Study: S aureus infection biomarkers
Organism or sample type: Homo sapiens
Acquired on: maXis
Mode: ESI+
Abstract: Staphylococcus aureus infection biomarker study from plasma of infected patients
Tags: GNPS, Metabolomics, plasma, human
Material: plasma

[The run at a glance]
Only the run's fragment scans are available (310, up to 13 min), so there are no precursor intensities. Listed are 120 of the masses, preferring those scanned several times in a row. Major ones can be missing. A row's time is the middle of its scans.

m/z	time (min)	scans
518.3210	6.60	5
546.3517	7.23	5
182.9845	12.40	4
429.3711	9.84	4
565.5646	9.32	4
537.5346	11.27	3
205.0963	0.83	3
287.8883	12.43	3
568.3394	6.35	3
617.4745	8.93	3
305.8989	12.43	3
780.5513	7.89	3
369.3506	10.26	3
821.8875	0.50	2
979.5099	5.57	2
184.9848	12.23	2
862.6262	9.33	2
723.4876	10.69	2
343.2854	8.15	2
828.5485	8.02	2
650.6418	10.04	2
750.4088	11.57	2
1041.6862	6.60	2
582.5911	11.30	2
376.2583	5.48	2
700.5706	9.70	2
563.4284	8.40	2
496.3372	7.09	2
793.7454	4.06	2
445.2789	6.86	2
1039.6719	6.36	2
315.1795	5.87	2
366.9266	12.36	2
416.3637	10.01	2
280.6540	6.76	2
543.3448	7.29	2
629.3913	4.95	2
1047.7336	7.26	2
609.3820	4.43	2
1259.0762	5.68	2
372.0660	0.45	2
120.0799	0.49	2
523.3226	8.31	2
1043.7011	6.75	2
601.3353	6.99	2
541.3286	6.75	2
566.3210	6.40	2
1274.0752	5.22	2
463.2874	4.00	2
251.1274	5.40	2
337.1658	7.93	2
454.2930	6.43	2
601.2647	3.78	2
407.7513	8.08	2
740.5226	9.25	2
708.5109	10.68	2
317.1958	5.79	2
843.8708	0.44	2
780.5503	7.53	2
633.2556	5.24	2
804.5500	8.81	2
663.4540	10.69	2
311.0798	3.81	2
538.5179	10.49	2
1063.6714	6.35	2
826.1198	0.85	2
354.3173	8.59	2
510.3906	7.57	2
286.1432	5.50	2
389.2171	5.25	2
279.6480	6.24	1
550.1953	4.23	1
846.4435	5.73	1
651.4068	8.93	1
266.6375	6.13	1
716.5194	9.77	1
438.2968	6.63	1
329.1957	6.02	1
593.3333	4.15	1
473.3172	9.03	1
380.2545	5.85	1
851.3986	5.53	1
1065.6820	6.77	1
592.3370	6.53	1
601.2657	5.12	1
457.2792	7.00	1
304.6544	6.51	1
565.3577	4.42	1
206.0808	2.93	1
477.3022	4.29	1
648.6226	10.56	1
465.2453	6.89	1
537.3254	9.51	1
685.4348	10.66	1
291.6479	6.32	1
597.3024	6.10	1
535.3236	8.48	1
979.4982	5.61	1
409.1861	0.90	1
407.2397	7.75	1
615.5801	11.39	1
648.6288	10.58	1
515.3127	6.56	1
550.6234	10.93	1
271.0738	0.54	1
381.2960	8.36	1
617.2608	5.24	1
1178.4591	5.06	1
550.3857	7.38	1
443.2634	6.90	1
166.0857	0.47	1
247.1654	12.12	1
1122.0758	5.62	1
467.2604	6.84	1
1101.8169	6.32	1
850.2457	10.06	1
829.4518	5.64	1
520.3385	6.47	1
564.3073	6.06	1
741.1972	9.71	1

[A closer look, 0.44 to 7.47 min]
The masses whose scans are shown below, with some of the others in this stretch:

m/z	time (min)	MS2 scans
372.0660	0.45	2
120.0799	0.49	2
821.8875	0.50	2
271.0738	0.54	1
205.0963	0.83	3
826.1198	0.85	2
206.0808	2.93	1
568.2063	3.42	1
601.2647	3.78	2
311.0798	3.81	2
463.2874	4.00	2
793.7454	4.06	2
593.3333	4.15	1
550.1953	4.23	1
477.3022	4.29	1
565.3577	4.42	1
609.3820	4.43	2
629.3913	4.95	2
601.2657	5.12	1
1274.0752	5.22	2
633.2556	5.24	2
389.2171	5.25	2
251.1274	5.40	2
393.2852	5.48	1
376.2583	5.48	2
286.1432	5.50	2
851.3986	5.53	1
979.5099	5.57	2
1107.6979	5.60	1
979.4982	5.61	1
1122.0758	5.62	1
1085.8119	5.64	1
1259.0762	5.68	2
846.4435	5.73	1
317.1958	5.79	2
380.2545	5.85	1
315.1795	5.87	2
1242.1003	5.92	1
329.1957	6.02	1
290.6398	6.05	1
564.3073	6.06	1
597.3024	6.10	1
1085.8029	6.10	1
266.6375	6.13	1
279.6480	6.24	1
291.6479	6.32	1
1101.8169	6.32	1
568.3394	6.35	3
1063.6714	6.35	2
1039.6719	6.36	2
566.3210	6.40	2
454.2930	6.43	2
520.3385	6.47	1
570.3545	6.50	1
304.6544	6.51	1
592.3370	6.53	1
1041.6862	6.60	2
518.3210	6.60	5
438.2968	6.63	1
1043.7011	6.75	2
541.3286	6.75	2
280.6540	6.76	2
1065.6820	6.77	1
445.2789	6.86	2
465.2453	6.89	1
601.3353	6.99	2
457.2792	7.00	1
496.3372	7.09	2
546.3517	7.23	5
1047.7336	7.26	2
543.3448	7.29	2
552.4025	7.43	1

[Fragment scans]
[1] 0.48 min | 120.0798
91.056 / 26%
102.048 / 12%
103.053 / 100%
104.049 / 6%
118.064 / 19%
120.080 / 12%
Best ion formula, uncertain: C8H10N+. A better scan would help confirm this. (p = 0.52).
Fragment ions: 120.080 = precursor; 104.049 = C7H6N+; 103.053 = C8H7+

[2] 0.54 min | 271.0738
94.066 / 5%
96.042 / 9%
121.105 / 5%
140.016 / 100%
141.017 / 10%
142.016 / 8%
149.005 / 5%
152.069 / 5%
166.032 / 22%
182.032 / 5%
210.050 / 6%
Likely 3-(Cystein-S-yl)paracetamol, CC(=O)Nc1ccc(O)c(SCC(N)C(=O)O)c1 (C11H14N2O4S, [M+H]+). (p = 0.73).
Structure candidates for C11H14N2O4S [M+H]+, most likely first: 3-(Cystein-S-yl)paracetamol, CC(=O)Nc1ccc(O)c(SCC(N)C(=O)O)c1 0.73; other 0.27
Fragment ions: 166.032 = C8H8NOS+; 152.069 = C8H10NO2+; 149.005 = C8H5OS+; 142.016 = C2H8NO4S+; 140.016 = C6H6NOS+

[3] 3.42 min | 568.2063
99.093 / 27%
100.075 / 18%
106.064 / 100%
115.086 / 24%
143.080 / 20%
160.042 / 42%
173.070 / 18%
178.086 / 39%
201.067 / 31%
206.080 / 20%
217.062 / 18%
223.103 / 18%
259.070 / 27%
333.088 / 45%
Best ion formula, uncertain: C24H34N5O9S+. (p = 0.55).
Fragment ions: 223.103 = C6H15N4O5+; 206.080 = C11H12NO3+; 201.067 = C6H11N5OS+•; 178.086 = C10H12NO2+; 173.070 = C10H9N2O+; 160.042 = C6H10NO2S+; 143.080 = C6H11N2O2+; 115.086 = C5H11N2O+; 106.064 = C7H8N+; 100.075 = C5H10NO+

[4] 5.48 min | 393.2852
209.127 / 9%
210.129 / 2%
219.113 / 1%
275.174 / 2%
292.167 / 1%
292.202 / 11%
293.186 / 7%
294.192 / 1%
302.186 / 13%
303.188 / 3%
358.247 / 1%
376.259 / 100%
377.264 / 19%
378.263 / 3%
Tentatively CC(C)(C)C(=O)Nc1cc(NC(=O)C(C)(C)C)cc(NC(=O)C(C)(C)C)c1 (C21H33N3O3, [M+NH4]+). (p = 0.67).
Structure candidates for C21H33N3O3 [M+NH4]+, most likely first: CC(C)(C)C(=O)Nc1cc(NC(=O)C(C)(C)C)cc(NC(=O)C(C)(C)C)c1 0.67; N-[3,5-bis(2-methylbutanoylamino)phenyl]-2-methylbutanamide, CCC(C)C(=O)Nc1cc(NC(=O)C(C)CC)cc(NC(=O)C(C)CC)c1 0.05; other 0.28
Fragment ions: 376.259 = C21H34N3O3+; 302.186 = C19H26O3+•; 293.186 = C16H25N2O3+; 209.127 = C11H17N2O2+

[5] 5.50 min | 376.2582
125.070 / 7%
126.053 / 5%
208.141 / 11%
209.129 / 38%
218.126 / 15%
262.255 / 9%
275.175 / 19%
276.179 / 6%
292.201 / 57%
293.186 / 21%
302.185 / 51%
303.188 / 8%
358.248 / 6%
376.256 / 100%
Appears at about the same time as scan 4, and the two masses fit one molecule, C21H33N3O3, as [M+NH4]+ there and [M+H]+ here. Tentatively CC(C)(C)C(=O)Nc1cc(NC(=O)C(C)(C)C)cc(NC(=O)C(C)(C)C)c1 (C21H33N3O3, [M+H]+). (p = 0.70).
Structure candidates for C21H33N3O3 [M+H]+, most likely first: CC(C)(C)C(=O)Nc1cc(NC(=O)C(C)(C)C)cc(NC(=O)C(C)(C)C)c1 0.70; other 0.30
Fragment ions: 376.256 = precursor; 358.248 = C21H32N3O2+; 302.185 = C17H24N3O2+; 293.186 = C16H25N2O3+; 292.201 = C16H26N3O2+; 275.175 = C16H23N2O2+; 209.129 = C11H17N2O2+; 126.053 = C6H8NO2+; 125.070 = C6H9N2O+

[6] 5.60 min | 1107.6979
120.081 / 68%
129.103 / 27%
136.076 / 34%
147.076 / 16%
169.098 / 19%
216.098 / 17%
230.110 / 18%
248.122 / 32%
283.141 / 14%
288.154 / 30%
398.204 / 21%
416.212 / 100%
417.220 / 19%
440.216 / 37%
By mass alone: 147.076 C5H11N2O3+, 120.081 C8H10N+. Possible markers: 120.081 (phenylalanine immonium).

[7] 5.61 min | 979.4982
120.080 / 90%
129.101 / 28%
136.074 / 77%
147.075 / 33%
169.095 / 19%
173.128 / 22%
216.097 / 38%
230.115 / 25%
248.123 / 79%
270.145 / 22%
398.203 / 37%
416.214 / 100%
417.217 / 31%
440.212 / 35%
By mass alone: 120.080 C8H10N+. Possible markers: 120.080 (phenylalanine immonium).

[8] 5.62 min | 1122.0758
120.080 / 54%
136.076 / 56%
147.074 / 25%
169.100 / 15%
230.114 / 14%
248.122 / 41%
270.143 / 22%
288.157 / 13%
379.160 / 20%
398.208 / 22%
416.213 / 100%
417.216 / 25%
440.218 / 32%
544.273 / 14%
By mass alone: 169.100 C13H13+, 136.076 C8H10NO+, 120.080 C8H10N+. Possible markers: 136.076 (tyrosine immonium), 120.080 (phenylalanine immonium).

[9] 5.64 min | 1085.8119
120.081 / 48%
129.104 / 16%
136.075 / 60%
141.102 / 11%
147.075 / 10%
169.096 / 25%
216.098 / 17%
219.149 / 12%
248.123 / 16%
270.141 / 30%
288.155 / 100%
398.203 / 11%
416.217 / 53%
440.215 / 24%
By mass alone: 147.075 C5H11N2O3+, 141.102 C7H13N2O+, 120.081 C8H10N+. Possible markers: 120.081 (phenylalanine immonium).

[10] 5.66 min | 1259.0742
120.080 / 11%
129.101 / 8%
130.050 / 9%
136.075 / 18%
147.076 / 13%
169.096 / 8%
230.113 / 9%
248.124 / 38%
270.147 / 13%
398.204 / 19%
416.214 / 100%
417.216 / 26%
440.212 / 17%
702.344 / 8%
By mass alone: 136.075 C8H10NO+, 130.050 C5H8NO3+, 120.080 C8H10N+. Possible markers: 136.075 (tyrosine immonium).

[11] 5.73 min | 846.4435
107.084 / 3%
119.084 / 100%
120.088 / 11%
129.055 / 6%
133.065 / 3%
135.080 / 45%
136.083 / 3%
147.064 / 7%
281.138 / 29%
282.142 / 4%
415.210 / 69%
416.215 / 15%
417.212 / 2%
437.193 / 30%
Best ion formula, uncertain: C48H64NO12+. This ion alone may not settle the call. (p = 0.68).
Fragment ions: 437.193 = C26H29O6+; 415.210 = C24H31O6+; 281.138 = C15H21O5+; 147.064 = C6H11O4+; 135.080 = C9H11O+; 129.055 = C6H9O3+; 119.084 = C9H11+

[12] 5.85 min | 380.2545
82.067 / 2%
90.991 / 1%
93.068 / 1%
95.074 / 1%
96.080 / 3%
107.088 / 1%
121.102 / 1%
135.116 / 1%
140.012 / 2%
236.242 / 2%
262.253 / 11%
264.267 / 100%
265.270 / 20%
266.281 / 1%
Ion formula C18H39NO5P+; adduct and structure open. A better scan would help confirm this.

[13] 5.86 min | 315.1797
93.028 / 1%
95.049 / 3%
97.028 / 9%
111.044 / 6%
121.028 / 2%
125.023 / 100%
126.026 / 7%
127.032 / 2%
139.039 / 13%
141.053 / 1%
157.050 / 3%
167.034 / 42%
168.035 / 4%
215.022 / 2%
Best ion formula, uncertain: C16H27O6+. (p = 0.59).
Fragment ions: 167.034 = C8H7O4+; 139.039 = C7H7O3+; 125.023 = C6H5O3+; 111.044 = C6H7O2+; 97.028 = C5H5O2+

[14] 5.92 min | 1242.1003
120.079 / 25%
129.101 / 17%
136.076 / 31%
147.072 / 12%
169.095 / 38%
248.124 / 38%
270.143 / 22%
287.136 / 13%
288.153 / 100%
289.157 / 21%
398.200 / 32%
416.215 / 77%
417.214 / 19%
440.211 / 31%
By mass alone: 136.076 C8H10NO+. Possible markers: 136.076 (tyrosine immonium).

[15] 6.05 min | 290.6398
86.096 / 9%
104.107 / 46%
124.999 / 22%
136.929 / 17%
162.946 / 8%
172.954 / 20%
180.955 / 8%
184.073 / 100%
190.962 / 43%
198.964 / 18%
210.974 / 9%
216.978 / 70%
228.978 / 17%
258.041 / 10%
By mass alone: 86.096 C5H12N+.

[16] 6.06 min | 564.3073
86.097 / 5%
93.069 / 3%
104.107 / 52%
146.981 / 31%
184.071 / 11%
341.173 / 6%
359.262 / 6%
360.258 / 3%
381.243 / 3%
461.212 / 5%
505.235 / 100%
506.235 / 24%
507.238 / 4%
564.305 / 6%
Ion formula C28H48NNaO7P+; adduct and structure open.

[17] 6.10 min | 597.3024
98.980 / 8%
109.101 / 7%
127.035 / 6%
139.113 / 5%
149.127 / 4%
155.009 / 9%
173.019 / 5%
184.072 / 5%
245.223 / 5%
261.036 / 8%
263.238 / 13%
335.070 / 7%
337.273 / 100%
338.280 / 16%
Tentatively the lipid LPI 18:2 (C27H49O12P, [M+H]+). (p = 0.64).
Fragment ions: 337.273 = C21H37O3+; 261.036 = C6H14O9P+; 173.019 = C3H10O6P+; 155.009 = C3H8O5P+; 109.101 = C8H13+

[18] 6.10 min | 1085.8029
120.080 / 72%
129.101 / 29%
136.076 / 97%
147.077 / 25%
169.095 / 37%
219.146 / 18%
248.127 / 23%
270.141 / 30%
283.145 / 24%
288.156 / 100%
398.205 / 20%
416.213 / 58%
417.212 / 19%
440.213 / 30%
By mass alone: 136.076 C8H10NO+, 120.080 C8H10N+. Possible markers: 136.076 (tyrosine immonium), 120.080 (phenylalanine immonium).

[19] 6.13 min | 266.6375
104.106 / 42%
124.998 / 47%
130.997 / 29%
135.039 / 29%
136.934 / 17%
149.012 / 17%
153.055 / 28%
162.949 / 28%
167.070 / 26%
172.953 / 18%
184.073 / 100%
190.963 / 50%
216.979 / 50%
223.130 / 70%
Unknown.

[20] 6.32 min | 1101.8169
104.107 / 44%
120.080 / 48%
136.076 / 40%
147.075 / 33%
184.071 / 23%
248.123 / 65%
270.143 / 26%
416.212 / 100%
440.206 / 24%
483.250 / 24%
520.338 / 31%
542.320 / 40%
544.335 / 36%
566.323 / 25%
By mass alone: 147.075 C5H11N2O3+, 136.076 C8H10NO+, 120.080 C8H10N+, 104.107 C5H14NO+. Possible markers: 136.076 (tyrosine immonium), 120.080 (phenylalanine immonium), 104.107 (choline).

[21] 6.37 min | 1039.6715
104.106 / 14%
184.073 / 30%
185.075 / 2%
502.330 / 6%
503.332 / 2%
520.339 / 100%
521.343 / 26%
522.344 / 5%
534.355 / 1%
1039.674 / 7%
Best ion formula, uncertain: C52H101N2O14P2+. Some main peaks are unassigned, so the spectrum may be mixed.

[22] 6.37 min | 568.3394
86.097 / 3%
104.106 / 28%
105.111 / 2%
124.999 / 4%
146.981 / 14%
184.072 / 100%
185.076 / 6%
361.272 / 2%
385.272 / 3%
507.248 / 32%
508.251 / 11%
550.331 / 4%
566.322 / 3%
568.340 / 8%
Likely the lipid LPC 22:6 (C30H50NO7P, [M+H]+). (p = 0.80).
Fragment ions: 568.340 = precursor; 104.106 = C5H14NO+

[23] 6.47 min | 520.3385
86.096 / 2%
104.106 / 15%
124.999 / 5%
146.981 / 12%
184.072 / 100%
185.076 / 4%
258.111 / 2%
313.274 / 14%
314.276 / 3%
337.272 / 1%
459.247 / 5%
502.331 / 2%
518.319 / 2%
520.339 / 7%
Tentatively the lipid LPC 18:2 (C26H50NO7P, [M+H]+). (p = 0.54).
Fragment ions: 520.339 = precursor; 313.274 = C19H37O3+; 124.999 = C2H6O4P+; 104.106 = C5H14NO+

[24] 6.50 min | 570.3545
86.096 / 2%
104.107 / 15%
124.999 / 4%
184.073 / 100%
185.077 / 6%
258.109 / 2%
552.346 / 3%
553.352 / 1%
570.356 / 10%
lysophosphatidylcholine; LPC 22:5; C30H52NO7P; [M+H]+.
Fragment ions: 570.356 = precursor; 104.107 = C5H14NO+

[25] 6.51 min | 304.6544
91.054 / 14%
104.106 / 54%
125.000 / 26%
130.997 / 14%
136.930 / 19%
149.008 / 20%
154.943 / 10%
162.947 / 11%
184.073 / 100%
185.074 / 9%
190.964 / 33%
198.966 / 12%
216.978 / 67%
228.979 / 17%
By mass alone: 104.106 C5H14NO+, 91.054 C7H7+. Possible markers: 104.106 (choline).

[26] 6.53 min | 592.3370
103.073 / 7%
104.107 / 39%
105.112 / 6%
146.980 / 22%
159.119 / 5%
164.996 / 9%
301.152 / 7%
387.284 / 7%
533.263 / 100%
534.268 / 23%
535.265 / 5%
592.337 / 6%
Elutes with scan 24, and together they fit one molecule, C30H52NO7P, as [M+H]+ there and [M+Na]+ here. Tentatively the lipid LPC 22:5 (C30H52NO7P, [M+Na]+). (p = 0.55).
Fragment ions: 592.337 = precursor; 533.263 = C27H43NaO7P+; 387.284 = C23H40NaO3+; 301.152 = C13H27NaO4P+; 104.107 = C5H14NO+

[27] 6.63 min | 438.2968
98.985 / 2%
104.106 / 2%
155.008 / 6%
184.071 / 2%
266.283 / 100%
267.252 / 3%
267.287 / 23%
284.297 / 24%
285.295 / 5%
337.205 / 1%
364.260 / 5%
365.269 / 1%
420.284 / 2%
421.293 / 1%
Tentatively the lipid LPE O-16:1 (C21H44NO6P, [M+H]+). A better scan would help confirm this. (p = 0.68).
Fragment ions: 364.260 = C18H39NO4P+; 266.283 = C18H36N+

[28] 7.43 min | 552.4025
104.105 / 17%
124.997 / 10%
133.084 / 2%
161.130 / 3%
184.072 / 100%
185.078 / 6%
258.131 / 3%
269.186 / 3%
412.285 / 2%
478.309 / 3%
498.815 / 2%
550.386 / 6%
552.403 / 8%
Likely formula C28H58NO7P ([M+H]+, ion C28H59NO7P+). A better scan would help confirm this. (p = 0.93)

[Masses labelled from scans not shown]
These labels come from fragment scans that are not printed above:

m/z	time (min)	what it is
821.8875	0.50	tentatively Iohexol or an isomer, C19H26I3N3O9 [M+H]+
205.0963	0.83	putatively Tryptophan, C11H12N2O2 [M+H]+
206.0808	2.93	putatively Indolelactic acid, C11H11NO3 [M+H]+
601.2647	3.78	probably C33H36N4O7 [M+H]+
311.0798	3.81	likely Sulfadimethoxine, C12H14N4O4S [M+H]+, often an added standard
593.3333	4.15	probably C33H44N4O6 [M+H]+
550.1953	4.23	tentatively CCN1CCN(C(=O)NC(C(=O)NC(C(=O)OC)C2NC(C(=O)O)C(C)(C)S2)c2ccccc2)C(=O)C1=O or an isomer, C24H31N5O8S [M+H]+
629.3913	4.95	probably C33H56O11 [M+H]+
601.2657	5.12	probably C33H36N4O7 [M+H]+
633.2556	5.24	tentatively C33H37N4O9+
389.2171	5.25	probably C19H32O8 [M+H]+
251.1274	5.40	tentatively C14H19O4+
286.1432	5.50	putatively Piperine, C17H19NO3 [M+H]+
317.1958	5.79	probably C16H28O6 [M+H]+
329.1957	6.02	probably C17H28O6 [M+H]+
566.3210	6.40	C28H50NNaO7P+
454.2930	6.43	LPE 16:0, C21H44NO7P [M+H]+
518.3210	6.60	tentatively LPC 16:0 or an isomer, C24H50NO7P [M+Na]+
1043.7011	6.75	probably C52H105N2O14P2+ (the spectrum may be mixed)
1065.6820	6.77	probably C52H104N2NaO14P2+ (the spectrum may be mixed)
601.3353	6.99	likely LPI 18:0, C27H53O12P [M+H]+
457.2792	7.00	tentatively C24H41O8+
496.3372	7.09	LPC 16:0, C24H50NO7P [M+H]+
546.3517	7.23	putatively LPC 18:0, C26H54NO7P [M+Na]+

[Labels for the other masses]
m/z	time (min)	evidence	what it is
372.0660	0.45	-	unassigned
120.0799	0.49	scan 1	tentatively C8H10N+
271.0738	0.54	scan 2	likely 3-(Cystein-S-yl)paracetamol, C11H14N2O4S [M+H]+
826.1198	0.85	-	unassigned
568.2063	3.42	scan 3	tentatively C24H34N5O9S+
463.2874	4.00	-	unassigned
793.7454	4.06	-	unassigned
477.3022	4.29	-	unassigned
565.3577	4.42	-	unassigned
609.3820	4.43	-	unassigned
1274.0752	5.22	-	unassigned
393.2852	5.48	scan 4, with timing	probably [M+NH4]+ of the molecule that gives 376.2583 (C21H33N3O3), usually a lab contaminant
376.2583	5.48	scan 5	tentatively CC(C)(C)C(=O)Nc1cc(NC(=O)C(C)(C)C)cc(NC(=O)C(C)(C)C)c1, C21H33N3O3 [M+H]+, usually a lab contaminant
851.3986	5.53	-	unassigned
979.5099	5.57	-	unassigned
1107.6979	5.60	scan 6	unassigned
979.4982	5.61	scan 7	unassigned
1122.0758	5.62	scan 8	unassigned
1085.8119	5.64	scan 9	unassigned
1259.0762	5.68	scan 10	unassigned
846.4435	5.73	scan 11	tentatively C48H64NO12+
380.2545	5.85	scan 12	probably C18H39NO5P+
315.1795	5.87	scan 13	tentatively C16H27O6+
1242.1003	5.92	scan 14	unassigned
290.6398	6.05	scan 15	unassigned
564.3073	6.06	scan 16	probably C28H48NNaO7P+
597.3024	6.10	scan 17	tentatively LPI 18:2, C27H49O12P [M+H]+
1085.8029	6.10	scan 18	unassigned
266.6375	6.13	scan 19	unassigned
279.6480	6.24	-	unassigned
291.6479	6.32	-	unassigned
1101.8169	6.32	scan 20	unassigned
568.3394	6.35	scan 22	likely LPC 22:6, C30H50NO7P [M+H]+
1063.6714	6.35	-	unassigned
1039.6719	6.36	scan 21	tentatively C52H101N2O14P2+ (the spectrum may be mixed)
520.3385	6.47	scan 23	tentatively LPC 18:2, C26H50NO7P [M+H]+
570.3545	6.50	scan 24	LPC 22:5, C30H52NO7P [M+H]+
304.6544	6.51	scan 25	unassigned
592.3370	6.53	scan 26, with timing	probably [M+Na]+ of the molecule that gives 570.3545 (LPC 22:5)
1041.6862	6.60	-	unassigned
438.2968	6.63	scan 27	tentatively LPE O-16:1, C21H44NO6P [M+H]+
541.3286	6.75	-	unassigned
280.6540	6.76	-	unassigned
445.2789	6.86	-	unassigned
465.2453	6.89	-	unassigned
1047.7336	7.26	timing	probably [2M+H]+ of the molecule that gives 546.3517 (putatively LPC 18:0)
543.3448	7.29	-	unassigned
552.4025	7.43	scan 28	probably C28H58NO7P [M+H]+

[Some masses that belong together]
- At 5.48 min, 2 masses probably come from one molecule, tentatively CC(C)(C)C(=O)Nc1cc(NC(=O)C(C)(C)C)cc(NC(=O)C(C)(C)C)c1 (C21H33N3O3), usually a lab contaminant: 376.2583 [M+H]+ and 393.2852 [M+NH4]+.
- At 6.50 min, 2 masses probably come from one molecule, LPC 22:5 (C30H52NO7P): 570.3545 [M+H]+ and 592.3370 [M+Na]+.
- At 7.23 min, 2 masses probably come from one molecule, putatively LPC 18:0 (C26H54NO7P): 546.3517 [M+Na]+ and 1047.7336 [2M+H]+.